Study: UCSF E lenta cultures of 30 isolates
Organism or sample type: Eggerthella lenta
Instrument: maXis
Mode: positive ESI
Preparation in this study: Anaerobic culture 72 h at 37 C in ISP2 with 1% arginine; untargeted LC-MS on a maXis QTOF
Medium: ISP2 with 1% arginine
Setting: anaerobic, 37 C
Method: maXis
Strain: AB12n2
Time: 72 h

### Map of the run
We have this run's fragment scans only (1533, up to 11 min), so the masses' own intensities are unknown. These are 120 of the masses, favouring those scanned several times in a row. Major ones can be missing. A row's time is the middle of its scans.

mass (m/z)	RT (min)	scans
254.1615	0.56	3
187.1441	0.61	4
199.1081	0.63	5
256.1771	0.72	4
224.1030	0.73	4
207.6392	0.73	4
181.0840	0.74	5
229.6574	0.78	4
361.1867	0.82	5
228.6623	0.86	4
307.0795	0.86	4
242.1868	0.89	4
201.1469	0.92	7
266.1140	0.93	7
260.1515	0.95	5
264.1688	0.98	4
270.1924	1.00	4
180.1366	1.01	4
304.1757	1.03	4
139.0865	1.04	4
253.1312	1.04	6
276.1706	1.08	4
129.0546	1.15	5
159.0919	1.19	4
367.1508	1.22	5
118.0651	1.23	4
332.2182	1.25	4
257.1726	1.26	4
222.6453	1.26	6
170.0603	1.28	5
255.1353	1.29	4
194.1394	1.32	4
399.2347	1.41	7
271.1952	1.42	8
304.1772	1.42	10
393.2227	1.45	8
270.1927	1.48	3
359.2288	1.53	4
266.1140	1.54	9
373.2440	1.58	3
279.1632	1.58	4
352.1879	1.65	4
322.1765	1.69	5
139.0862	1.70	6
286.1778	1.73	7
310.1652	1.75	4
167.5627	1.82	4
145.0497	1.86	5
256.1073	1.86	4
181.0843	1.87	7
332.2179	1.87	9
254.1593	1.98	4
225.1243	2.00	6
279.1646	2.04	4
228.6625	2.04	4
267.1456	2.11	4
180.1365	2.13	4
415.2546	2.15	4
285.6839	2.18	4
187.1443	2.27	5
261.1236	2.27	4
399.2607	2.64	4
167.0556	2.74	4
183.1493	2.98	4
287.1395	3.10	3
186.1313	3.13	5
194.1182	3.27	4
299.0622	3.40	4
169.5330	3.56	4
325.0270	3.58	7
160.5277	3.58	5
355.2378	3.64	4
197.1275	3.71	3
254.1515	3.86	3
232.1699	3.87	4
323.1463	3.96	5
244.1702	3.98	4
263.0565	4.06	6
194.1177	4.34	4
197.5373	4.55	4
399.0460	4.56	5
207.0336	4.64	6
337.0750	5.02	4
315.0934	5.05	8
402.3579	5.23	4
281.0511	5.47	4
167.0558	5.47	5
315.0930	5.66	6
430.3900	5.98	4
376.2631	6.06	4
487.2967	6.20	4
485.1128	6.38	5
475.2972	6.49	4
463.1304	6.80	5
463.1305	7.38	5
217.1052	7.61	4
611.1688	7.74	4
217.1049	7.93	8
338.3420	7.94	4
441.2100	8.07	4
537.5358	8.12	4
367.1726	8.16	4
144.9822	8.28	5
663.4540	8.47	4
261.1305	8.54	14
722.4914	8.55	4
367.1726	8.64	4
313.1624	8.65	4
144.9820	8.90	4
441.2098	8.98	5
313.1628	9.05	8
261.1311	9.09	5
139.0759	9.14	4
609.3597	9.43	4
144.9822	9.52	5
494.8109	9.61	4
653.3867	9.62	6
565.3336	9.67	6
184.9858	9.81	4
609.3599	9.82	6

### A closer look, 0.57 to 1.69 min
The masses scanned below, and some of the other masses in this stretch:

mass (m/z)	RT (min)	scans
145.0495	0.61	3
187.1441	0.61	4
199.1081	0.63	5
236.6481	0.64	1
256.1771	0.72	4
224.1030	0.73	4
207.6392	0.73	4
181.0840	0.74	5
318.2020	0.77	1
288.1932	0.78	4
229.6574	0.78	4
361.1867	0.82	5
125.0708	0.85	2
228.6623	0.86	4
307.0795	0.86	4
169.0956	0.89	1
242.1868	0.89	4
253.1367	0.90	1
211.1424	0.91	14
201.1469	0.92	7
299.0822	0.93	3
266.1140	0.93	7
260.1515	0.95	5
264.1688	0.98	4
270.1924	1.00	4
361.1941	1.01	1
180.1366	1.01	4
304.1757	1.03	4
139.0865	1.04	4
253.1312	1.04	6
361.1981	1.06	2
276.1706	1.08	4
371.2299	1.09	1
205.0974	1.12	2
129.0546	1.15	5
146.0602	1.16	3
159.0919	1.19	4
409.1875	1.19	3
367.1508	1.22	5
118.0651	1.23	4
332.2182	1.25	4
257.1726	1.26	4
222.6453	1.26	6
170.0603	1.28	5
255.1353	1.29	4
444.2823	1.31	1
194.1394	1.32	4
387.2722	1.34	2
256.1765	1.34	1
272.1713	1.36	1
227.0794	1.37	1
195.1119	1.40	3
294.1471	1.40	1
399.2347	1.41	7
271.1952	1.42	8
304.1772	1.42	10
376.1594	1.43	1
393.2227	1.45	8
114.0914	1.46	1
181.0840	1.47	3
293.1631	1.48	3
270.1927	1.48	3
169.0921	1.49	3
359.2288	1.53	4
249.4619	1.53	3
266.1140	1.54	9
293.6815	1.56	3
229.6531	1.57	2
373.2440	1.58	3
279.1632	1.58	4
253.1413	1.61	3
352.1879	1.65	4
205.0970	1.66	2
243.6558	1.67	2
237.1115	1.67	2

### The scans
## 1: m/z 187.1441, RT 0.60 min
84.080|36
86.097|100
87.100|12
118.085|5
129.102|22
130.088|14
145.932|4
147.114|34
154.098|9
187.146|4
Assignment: The ion is C9H19N2O2+. This scan alone may not settle the call.
Peak assignments: 84.080 = C5H10N+ (loss of C4H9NO2) | 86.097 = C5H12N+ (loss of C4H7NO2) | 129.102 = C6H13N2O+ (loss of C3H6O) | 130.088 = C6H12NO2+ (loss of C3H7N) | 187.146 = precursor

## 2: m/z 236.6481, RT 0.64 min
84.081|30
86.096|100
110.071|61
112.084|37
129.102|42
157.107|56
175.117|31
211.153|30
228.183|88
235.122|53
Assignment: Not annotated.

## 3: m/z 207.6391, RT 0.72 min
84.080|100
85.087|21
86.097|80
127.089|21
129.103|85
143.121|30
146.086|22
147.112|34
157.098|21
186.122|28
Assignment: No confident match or formula.

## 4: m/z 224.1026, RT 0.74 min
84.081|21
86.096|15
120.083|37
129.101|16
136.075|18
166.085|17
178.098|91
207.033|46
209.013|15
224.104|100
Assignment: Best ion formula, uncertain: C10H14N3O3+. This scan alone may not settle the call.

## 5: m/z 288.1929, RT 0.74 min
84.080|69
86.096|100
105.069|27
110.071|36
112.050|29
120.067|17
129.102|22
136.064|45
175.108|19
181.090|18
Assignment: Best ion formula, uncertain: C13H26N3O4+. This scan alone may not settle the call.
Peak assignments: 86.096 = C5H12N+ | 105.069 = C8H9+ | 110.071 = C5H8N3+ (loss of C8H18O4) | 112.050 = C4H6N3O+ (loss of C9H20O3) | 129.102 = C6H13N2O+ (loss of C7H13NO3) | 136.064 = C7H8N2O+• | 175.108 = C7H15N2O3+ (loss of C6H11NO)

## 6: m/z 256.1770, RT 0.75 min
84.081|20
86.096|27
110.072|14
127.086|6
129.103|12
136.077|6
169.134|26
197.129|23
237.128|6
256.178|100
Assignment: Ion C11H22N5O2+, likely [M+H]+ of C11H21N5O2; structure open. Class: Carboxylic acids and derivatives.
Candidates for C11H21N5O2 [M+H]+, with the chance of each: 0.11 CC(C)C1NC(=O)C(CCCNC(=N)N)NC1=O (in silico) | 0.89 other
Peak assignments: 84.081 = C5H10N+ (loss of C6H12N4O2) | 86.096 = C5H12N+ (loss of C6H10N4O2) | 110.072 = C5H8N3+ (loss of C6H14N2O2) | 127.086 = C6H11N2O+ (loss of C5H11N3O) | 129.103 = C6H13N2O+ (loss of C5H9N3O) | 136.077 = C8H10NO+ (loss of C3H12N4O) | 169.134 = C9H17N2O+ (loss of C2H5N3O) | 197.129 = C10H17N2O2+ (loss of CH5N3) | 256.178 = precursor

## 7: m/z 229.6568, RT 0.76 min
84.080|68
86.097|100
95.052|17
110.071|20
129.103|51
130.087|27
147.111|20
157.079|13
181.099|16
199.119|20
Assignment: Not annotated.

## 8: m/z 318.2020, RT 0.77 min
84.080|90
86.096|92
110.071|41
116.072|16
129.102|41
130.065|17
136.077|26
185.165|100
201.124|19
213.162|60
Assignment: Best ion formula, uncertain: C14H28N3O5+.
Candidates for C14H27N3O5 [M+H]+, with the chance of each: 0.14 Val-Leu-Ser, CC(C)CC(NC(=O)C(N)C(C)C)C(=O)NC(CO)C(=O)O | 0.09 Leu-Val-Ser, CC(C)CC(N)C(=O)NC(C(=O)NC(CO)C(=O)O)C(C)C | 0.08 Val-Ile-Ser, CCC(C)C(NC(=O)C(N)C(C)C)C(=O)NC(CO)C(=O)O | 0.07 Ile-Val-Ser, CCC(C)C(N)C(=O)NC(C(=O)NC(CO)C(=O)O)C(C)C | 0.04 Ser-Leu-Val, CC(C)CC(NC(=O)C(N)CO)C(=O)NC(C(=O)O)C(C)C | 0.58 other
Peak assignments: 84.080 = C5H10N+ | 86.096 = C5H12N+ | 110.071 = C5H8N3+ | 129.102 = C6H13N2O+ (loss of C8H15NO4) | 130.065 = C9H8N+ | 136.077 = C8H10NO+ | 185.165 = C10H21N2O+ (loss of C4H7NO4) | 201.124 = C9H17N2O3+ (loss of C5H11NO2)

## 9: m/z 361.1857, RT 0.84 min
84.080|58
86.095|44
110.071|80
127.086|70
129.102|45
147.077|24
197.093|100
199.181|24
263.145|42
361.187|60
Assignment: Fragments with one fitting formula: 110.071 C5H8N3+, 84.080 C5H10N+. Often a marker: 110.071 (histidine immonium), 84.080 (lysine or pipecolate immonium); isomers are possible.

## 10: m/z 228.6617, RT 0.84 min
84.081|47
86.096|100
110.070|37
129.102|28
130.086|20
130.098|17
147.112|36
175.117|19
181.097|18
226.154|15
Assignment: No annotation.

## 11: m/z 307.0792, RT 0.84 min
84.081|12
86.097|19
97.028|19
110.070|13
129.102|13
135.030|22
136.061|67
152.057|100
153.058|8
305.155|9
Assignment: Fragments with one fitting formula: 86.097 C5H12N+, 84.081 C5H10N+. Often a marker: 86.097 (leucine or isoleucine immonium); isomers are possible.

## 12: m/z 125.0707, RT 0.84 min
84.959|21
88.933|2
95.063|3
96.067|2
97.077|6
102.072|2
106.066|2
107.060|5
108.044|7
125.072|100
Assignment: The ion is C6H9N2O+. This scan alone may not settle the call.

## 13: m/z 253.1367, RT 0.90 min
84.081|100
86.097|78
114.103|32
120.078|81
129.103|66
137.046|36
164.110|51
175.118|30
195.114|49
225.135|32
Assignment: Fragments with one fitting formula: 129.103 C6H13N2O+, 86.097 C5H12N+, 84.081 C5H10N+. Often a marker: 86.097 (leucine or isoleucine immonium), 84.081 (lysine or pipecolate immonium); isomers are possible.

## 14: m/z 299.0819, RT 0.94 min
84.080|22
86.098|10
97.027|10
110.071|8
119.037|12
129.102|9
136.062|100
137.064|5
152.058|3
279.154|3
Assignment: Best ion formula, uncertain: C11H15N4O4S+. This spectrum alone may not be enough to confirm it.

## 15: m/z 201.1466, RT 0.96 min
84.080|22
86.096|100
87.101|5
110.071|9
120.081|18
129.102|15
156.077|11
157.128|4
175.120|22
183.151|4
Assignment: Fragments with one fitting formula: 110.071 C5H8N3+.

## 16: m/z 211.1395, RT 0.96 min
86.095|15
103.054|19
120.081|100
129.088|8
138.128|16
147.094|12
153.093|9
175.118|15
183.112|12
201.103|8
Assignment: Neutral losses: 2 H2O to 175.118. Fragments with one fitting formula: 138.128 C9H16N+.

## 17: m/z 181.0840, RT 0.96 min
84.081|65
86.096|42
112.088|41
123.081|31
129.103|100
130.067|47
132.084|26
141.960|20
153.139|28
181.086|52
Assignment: No annotation.

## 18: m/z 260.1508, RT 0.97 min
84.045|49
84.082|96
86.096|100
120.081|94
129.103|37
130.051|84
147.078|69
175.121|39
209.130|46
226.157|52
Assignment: Best ion formula, uncertain: C13H18N5O+. This spectrum alone may not be enough to confirm it.

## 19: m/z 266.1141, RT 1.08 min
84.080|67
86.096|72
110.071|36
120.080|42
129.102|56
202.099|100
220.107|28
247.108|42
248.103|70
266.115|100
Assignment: Best ion formula, uncertain: C12H16N3O4+.
Candidates for C12H15N3O4 [M+H]+, with the chance of each: 0.18 O=C(O)C(Cc1cnc[nH]1)NCc1ccc(CO)o1 | 0.82 other
Peak assignments: 84.080 = C5H10N+ (loss of C7H6N2O4) | 86.096 = C5H12N+ (loss of C7H4N2O4) | 110.071 = C5H8N3+ (loss of C7H8O4) | 120.080 = C8H10N+ (loss of C4H6N2O4) | 129.102 = C6H13N2O+ (loss of C6H3NO3) | 202.099 = C11H12N3O+ (loss of CH2O2 + H2O) | 220.107 = C11H14N3O2+ (loss of CH2O2) | 248.103 = C12H14N3O3+ (loss of H2O) | 266.115 = precursor

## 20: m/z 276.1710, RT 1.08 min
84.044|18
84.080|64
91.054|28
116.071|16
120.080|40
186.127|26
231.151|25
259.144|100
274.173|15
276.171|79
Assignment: The ion is C15H22N3O2+. Class: Carboxylic acids and derivatives.
Candidates for C15H21N3O2 [M+H]+, with the chance of each: 0.41 3-(4-aminobutyl)-6-benzylpiperazine-2,5-dione, NCCCCC1NC(=O)C(Cc2ccccc2)NC1=O | 0.59 other
Peak assignments: 84.044 = C4H6NO+ (loss of C11H16N2O) | 91.054 = C7H7+ (loss of C8H15N3O2) | 116.071 = C5H10NO2+ (loss of C10H12N2) | 120.080 = C8H10N+ (loss of C7H12N2O2) | 186.127 = C13H16N+ (loss of C2H6N2O2) | 231.151 = C14H19N2O+ (loss of CH3NO) | 259.144 = C15H19N2O2+ (loss of NH3) | 276.171 = precursor

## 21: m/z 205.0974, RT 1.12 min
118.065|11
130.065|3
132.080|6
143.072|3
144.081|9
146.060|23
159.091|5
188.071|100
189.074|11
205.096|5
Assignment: Neutral formula C11H12N2O2 ([M+H]+); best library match Tryptophan, SMILES NC(Cc1c[nH]c2ccccc12)C(=O)O. Could also be O=C(O)CNCc1c[nH]c2ccccc12. (Organoheterocyclic compounds > Indoles and derivatives).
Peak assignments: 118.065 = C8H8N+ (loss of C3H5NO2) | 130.065 = C9H8N+ (loss of C2H5NO2) | 132.080 = C9H10N+ (loss of C2H3NO2) | 144.081 = C10H10N+ (loss of CH3NO2) | 146.060 = C9H8NO+ (loss of C2H5NO) | 159.091 = C10H11N2+ (loss of CH2O2) | 188.071 = C11H10NO2+ (loss of NH3) | 205.096 = precursor

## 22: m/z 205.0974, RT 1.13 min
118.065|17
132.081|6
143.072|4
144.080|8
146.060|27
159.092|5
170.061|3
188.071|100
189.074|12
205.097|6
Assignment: C11H12N2O2, seen as [M+H]+. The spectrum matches Tryptophan, NC(Cc1c[nH]c2ccccc12)C(=O)O (MSI level 2). The spectrum does not separate it from O=C(O)CNCc1c[nH]c2ccccc12. Compound class: Organoheterocyclic compounds / Indoles and derivatives.
Peak assignments: 118.065 = C8H8N+ (loss of C3H5NO2) | 132.081 = C9H10N+ (loss of C2H3NO2) | 146.060 = C9H8NO+ (loss of C2H5NO) | 159.092 = C10H11N2+ (loss of CH2O2) | 170.061 = C11H8NO+ (loss of H2O + NH3) | 188.071 = C11H10NO2+ (loss of NH3) | 205.097 = precursor

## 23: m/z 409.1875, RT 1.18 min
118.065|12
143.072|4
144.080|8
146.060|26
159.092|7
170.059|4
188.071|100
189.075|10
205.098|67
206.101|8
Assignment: Elutes with scan 21, and together they fit one molecule, C11H12N2O2, as [M+H]+ there and [2M+H]+ here. The ion is then C22H25N4O4+.
Peak assignments: 118.065 = C8H8N+ | 146.060 = C9H8NO+ | 159.092 = C10H11N2+ | 188.071 = C11H10NO2+ | 205.098 = C11H13N2O2+

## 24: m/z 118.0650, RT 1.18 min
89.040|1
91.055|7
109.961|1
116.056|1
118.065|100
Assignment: The ion is C8H8N+.
Peak assignments: 89.040 = C7H5+ (loss of CH3N) | 91.055 = C7H7+ (loss of HCN) | 118.065 = precursor

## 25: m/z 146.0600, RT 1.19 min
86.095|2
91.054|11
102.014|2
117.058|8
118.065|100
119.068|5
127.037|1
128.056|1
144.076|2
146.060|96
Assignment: The ion is C9H8NO+.
Peak assignments: 91.054 = C7H7+ (loss of C2HNO) | 118.065 = C8H8N+ (loss of CO) | 146.060 = precursor

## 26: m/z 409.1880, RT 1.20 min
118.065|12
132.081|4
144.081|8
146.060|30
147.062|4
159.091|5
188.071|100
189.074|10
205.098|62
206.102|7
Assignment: Appears at about the same time as scan 21, and together they fit one molecule, C11H12N2O2, as [M+H]+ there and [2M+H]+ here. So this ion is probably C22H25N4O4+.
Peak assignments: 118.065 = C8H8N+ | 132.081 = C9H10N+ | 144.081 = C10H10N+ | 146.060 = C9H8NO+ | 159.091 = C10H11N2+ | 188.071 = C11H10NO2+ | 205.098 = C11H13N2O2+

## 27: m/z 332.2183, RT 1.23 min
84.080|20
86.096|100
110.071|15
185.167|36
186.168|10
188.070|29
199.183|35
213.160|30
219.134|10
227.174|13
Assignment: Ion C15H30N3O5+, likely [M+H]+ of C15H29N3O5; structure open. Class: Polypeptides.
Candidates for C15H29N3O5 [M+H]+, with the chance of each: 0.26 Ile-Val-Thr, CCC(C)C(N)C(=O)NC(C(=O)NC(C(=O)O)C(C)O)C(C)C | 0.21 Leu-Val-Thr, CC(C)CC(N)C(=O)NC(C(=O)NC(C(=O)O)C(C)O)C(C)C | 0.53 other
Peak assignments: 84.080 = C5H10N+ | 86.096 = C5H12N+ | 110.071 = C5H8N3+ | 213.160 = C11H21N2O2+ (loss of C4H9NO3) | 219.134 = C9H19N2O4+ (loss of C6H11NO)

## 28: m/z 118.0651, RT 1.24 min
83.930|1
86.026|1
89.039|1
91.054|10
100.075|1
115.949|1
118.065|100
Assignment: The ion is C8H8N+.
Peak assignments: 89.039 = C7H5+ (loss of CH3N) | 91.054 = C7H7+ (loss of HCN) | 118.065 = precursor

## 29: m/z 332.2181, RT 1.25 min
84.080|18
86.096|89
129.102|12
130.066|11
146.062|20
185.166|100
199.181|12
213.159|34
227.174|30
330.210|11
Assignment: Ion C15H30N3O5+, likely [M+H]+ of C15H29N3O5; structure open.
Peak assignments: 84.080 = C5H10N+ | 86.096 = C5H12N+ | 129.102 = C6H13N2O+ | 130.066 = C9H8N+ | 185.166 = C10H21N2O+ (loss of C5H9NO4) | 199.181 = C11H23N2O+ (loss of C4H7NO4) | 213.159 = C11H21N2O2+ (loss of C4H9NO3) | 227.174 = C12H23N2O2+ (loss of C3H7NO3)

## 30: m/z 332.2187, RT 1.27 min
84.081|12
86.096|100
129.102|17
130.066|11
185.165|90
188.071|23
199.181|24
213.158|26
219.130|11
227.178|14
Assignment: Ion C15H30N3O5+, likely [M+H]+ of C15H29N3O5; structure open.
Peak assignments: 84.081 = C5H10N+ | 86.096 = C5H12N+ | 129.102 = C6H13N2O+ | 130.066 = C9H8N+ | 185.165 = C10H21N2O+ (loss of C5H9NO4) | 199.181 = C11H23N2O+ (loss of C4H7NO4)

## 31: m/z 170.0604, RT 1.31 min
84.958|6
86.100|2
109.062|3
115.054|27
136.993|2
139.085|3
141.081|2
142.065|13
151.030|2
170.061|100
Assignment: The ion is C11H8NO+.
Peak assignments: 115.054 = C9H7+ (loss of C2HNO) | 142.065 = C10H8N+ (loss of CO) | 170.061 = precursor

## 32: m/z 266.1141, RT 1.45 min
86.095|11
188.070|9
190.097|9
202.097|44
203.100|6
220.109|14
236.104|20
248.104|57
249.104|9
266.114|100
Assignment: Ion C12H16N3O4+, likely [M+H]+ of C12H15N3O4; structure open.
Peak assignments: 190.097 = C10H12N3O+ (loss of C2H4O3) | 202.097 = C11H12N3O+ (loss of CH2O2 + H2O) | 220.109 = C11H14N3O2+ (loss of CH2O2) | 236.104 = C11H14N3O3+ (loss of CH2O) | 248.104 = C12H14N3O3+ (loss of H2O) | 266.114 = precursor

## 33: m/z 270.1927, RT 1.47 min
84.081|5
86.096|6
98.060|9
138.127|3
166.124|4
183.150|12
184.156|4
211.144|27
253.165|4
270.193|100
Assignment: Ion C12H24N5O2+, likely [M+H]+ of C12H23N5O2; structure open. Class: Carboxylic acids and derivatives.
Candidates for C12H23N5O2 [M+H]+, with the chance of each: 0.49 cyclo(L-Leu-Arg), CC(C)CC1NC(=O)C(CCCNC(=N)N)NC1=O | 0.08 CCC(C)C1NC(=O)C(CCCNC(=N)N)NC1=O (in silico) | 0.43 other
Peak assignments: 84.081 = C5H10N+ (loss of C7H14N4O2) | 86.096 = C5H12N+ (loss of C7H12N4O2) | 98.060 = C5H8NO+ (loss of C7H16N4O) | 138.127 = C9H16N+ (loss of C3H8N4O2) | 166.124 = C10H16NO+ (loss of C2H8N4O) | 183.150 = C10H19N2O+ (loss of C2H5N3O) | 211.144 = C11H19N2O2+ (loss of CH5N3) | 253.165 = C12H21N4O2+ (loss of NH3) | 270.193 = precursor

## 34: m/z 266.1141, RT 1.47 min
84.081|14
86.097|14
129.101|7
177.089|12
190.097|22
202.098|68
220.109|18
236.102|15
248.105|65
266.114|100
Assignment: Ion C12H16N3O4+, likely [M+H]+ of C12H15N3O4; structure open.
Peak assignments: 84.081 = C5H10N+ (loss of C7H6N2O4) | 86.097 = C5H12N+ (loss of C7H4N2O4) | 190.097 = C10H12N3O+ (loss of C2H4O3) | 202.098 = C11H12N3O+ (loss of CH2O2 + H2O) | 220.109 = C11H14N3O2+ (loss of CH2O2) | 248.105 = C12H14N3O3+ (loss of H2O) | 266.114 = precursor

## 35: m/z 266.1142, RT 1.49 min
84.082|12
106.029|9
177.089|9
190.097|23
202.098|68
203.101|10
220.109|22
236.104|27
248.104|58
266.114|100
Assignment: Ion C12H16N3O4+, likely [M+H]+ of C12H15N3O4; structure open.
Peak assignments: 84.082 = C5H10N+ (loss of C7H6N2O4) | 106.029 = C6H4NO+ (loss of C6H12N2O3) | 177.089 = C9H11N3O+• | 190.097 = C10H12N3O+ (loss of C2H4O3) | 202.098 = C11H12N3O+ (loss of CH2O2 + H2O) | 220.109 = C11H14N3O2+ (loss of CH2O2) | 236.104 = C11H14N3O3+ (loss of CH2O) | 248.104 = C12H14N3O3+ (loss of H2O) | 266.114 = precursor

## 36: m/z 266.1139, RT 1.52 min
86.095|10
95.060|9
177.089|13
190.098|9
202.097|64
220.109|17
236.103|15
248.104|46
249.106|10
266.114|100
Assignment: Ion C12H16N3O4+, likely [M+H]+ of C12H15N3O4; structure open.
Peak assignments: 95.060 = C5H7N2+ (loss of C7H9NO4) | 190.098 = C10H12N3O+ (loss of C2H4O3) | 202.097 = C11H12N3O+ (loss of CH2O2 + H2O) | 220.109 = C11H14N3O2+ (loss of CH2O2) | 236.103 = C11H14N3O3+ (loss of CH2O) | 248.104 = C12H14N3O3+ (loss of H2O) | 266.114 = precursor

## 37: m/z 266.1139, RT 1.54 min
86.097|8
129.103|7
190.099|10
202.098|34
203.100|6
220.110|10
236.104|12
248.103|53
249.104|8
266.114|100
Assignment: Ion C12H16N3O4+, likely [M+H]+ of C12H15N3O4; structure open.
Peak assignments: 86.097 = C5H12N+ (loss of C7H4N2O4) | 129.103 = C6H13N2O+ (loss of C6H3NO3) | 190.099 = C10H12N3O+ (loss of C2H4O3) | 202.098 = C11H12N3O+ (loss of CH2O2 + H2O) | 236.104 = C11H14N3O3+ (loss of CH2O) | 248.103 = C12H14N3O3+ (loss of H2O) | 266.114 = precursor

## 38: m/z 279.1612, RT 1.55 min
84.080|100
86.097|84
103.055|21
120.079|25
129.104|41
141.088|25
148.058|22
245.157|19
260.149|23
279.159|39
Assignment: Fragments with one fitting formula: 103.055 C8H7+, 86.097 C5H12N+, 84.080 C5H10N+. Often a marker: 86.097 (leucine or isoleucine immonium), 84.080 (lysine or pipecolate immonium); isomers are possible.

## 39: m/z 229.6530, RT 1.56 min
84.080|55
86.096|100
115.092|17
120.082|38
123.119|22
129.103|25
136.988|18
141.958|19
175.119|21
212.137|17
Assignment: Not annotated.

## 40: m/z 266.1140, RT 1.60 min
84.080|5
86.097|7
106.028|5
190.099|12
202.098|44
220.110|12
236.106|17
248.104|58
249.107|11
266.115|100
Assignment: Ion C12H16N3O4+, likely [M+H]+ of C12H15N3O4; structure open.
Peak assignments: 84.080 = C5H10N+ (loss of C7H6N2O4) | 86.097 = C5H12N+ (loss of C7H4N2O4) | 106.028 = C6H4NO+ (loss of C6H12N2O3) | 190.099 = C10H12N3O+ (loss of C2H4O3) | 202.098 = C11H12N3O+ (loss of CH2O2 + H2O) | 220.110 = C11H14N3O2+ (loss of CH2O2) | 248.104 = C12H14N3O3+ (loss of H2O) | 266.115 = precursor

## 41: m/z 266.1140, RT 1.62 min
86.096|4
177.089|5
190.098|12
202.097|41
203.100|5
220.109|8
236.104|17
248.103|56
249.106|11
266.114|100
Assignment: Ion C12H16N3O4+, likely [M+H]+ of C12H15N3O4; structure open.
Peak assignments: 86.096 = C5H12N+ (loss of C7H4N2O4) | 190.098 = C10H12N3O+ (loss of C2H4O3) | 202.097 = C11H12N3O+ (loss of CH2O2 + H2O) | 220.109 = C11H14N3O2+ (loss of CH2O2) | 236.104 = C11H14N3O3+ (loss of CH2O) | 248.103 = C12H14N3O3+ (loss of H2O) | 266.114 = precursor

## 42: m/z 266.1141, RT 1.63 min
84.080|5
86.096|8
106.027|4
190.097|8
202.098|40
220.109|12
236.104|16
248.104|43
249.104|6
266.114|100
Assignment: Ion C12H16N3O4+, likely [M+H]+ of C12H15N3O4; structure open.
Peak assignments: 84.080 = C5H10N+ (loss of C7H6N2O4) | 86.096 = C5H12N+ (loss of C7H4N2O4) | 190.097 = C10H12N3O+ (loss of C2H4O3) | 202.098 = C11H12N3O+ (loss of CH2O2 + H2O) | 220.109 = C11H14N3O2+ (loss of CH2O2) | 236.104 = C11H14N3O3+ (loss of CH2O) | 248.104 = C12H14N3O3+ (loss of H2O) | 266.114 = precursor

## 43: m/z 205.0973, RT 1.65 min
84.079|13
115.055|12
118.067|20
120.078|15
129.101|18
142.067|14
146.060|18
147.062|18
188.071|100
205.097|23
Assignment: Ion C11H13N2O2+, likely [M+H]+ of C11H12N2O2; structure open.
Candidates for C11H12N2O2 [M+H]+, with the chance of each: 0.21 Tryptophan, NC(Cc1c[nH]c2ccccc12)C(=O)O | 0.79 other
Peak assignments: 115.055 = C9H7+ (loss of C2H6N2O2) | 146.060 = C9H8NO+ (loss of C2H5NO) | 188.071 = C11H10NO2+ (loss of NH3) | 205.097 = precursor

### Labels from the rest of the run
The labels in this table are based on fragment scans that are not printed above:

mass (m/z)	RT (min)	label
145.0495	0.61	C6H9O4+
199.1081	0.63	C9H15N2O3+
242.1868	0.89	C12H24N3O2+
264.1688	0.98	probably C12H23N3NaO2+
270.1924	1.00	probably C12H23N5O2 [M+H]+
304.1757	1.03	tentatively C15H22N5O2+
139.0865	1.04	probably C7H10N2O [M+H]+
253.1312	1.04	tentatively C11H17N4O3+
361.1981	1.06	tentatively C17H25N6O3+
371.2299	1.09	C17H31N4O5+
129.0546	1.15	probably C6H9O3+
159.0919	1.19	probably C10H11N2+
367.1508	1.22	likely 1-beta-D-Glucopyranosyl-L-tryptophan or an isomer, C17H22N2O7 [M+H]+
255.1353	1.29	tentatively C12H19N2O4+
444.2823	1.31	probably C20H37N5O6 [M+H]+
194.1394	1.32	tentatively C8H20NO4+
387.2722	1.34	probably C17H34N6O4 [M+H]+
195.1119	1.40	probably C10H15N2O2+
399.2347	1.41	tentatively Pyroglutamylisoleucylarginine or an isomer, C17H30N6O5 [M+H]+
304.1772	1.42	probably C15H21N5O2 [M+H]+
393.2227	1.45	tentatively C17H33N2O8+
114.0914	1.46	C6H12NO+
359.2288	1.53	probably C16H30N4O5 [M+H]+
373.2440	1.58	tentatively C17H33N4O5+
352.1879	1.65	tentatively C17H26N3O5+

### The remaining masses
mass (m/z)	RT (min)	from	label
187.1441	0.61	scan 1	probably C9H19N2O2+
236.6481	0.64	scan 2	not assigned
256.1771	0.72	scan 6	probably C11H21N5O2 [M+H]+
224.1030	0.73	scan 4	tentatively C10H14N3O3+
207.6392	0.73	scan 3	not assigned
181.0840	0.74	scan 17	not assigned
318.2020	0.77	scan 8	tentatively C14H28N3O5+
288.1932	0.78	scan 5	tentatively C13H26N3O4+
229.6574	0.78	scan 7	not assigned
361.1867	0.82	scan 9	not assigned
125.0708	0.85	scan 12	probably C6H9N2O+
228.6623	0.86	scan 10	not assigned
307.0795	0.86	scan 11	not assigned
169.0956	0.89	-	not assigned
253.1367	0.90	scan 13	not assigned
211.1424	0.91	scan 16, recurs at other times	not assigned (perhaps background, or a peak's tail)
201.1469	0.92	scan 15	not assigned
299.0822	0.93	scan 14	tentatively C11H15N4O4S+
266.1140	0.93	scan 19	tentatively C12H16N3O4+
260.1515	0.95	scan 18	tentatively C13H18N5O+
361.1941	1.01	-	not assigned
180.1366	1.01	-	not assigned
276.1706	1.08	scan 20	C15H22N3O2+
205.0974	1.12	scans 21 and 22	putatively Tryptophan or an isomer, C11H12N2O2 [M+H]+
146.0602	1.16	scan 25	C9H8NO+
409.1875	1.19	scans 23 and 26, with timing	probably [2M+H]+ of the molecule that gives 205.0974 (putatively Tryptophan or an isomer)
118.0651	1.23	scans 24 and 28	C8H8N+
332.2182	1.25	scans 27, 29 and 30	probably C15H29N3O5 [M+H]+
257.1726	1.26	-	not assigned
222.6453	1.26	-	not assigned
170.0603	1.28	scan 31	C11H8NO+
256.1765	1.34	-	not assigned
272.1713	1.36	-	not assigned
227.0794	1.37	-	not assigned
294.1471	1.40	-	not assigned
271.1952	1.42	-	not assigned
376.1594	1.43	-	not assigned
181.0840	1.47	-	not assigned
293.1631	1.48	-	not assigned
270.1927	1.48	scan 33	probably C12H23N5O2 [M+H]+
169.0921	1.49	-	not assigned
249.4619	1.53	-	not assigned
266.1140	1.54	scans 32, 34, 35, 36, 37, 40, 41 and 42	probably C12H15N3O4 [M+H]+
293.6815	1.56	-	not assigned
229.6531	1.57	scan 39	not assigned
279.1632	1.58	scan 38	not assigned
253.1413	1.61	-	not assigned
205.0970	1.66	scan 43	probably C11H12N2O2 [M+H]+
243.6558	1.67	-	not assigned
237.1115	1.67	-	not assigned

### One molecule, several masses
- At 1.12 min, 2 masses probably come from one molecule, putatively Tryptophan or an isomer (C11H12N2O2): 205.0974 [M+H]+ and 409.1875 [2M+H]+.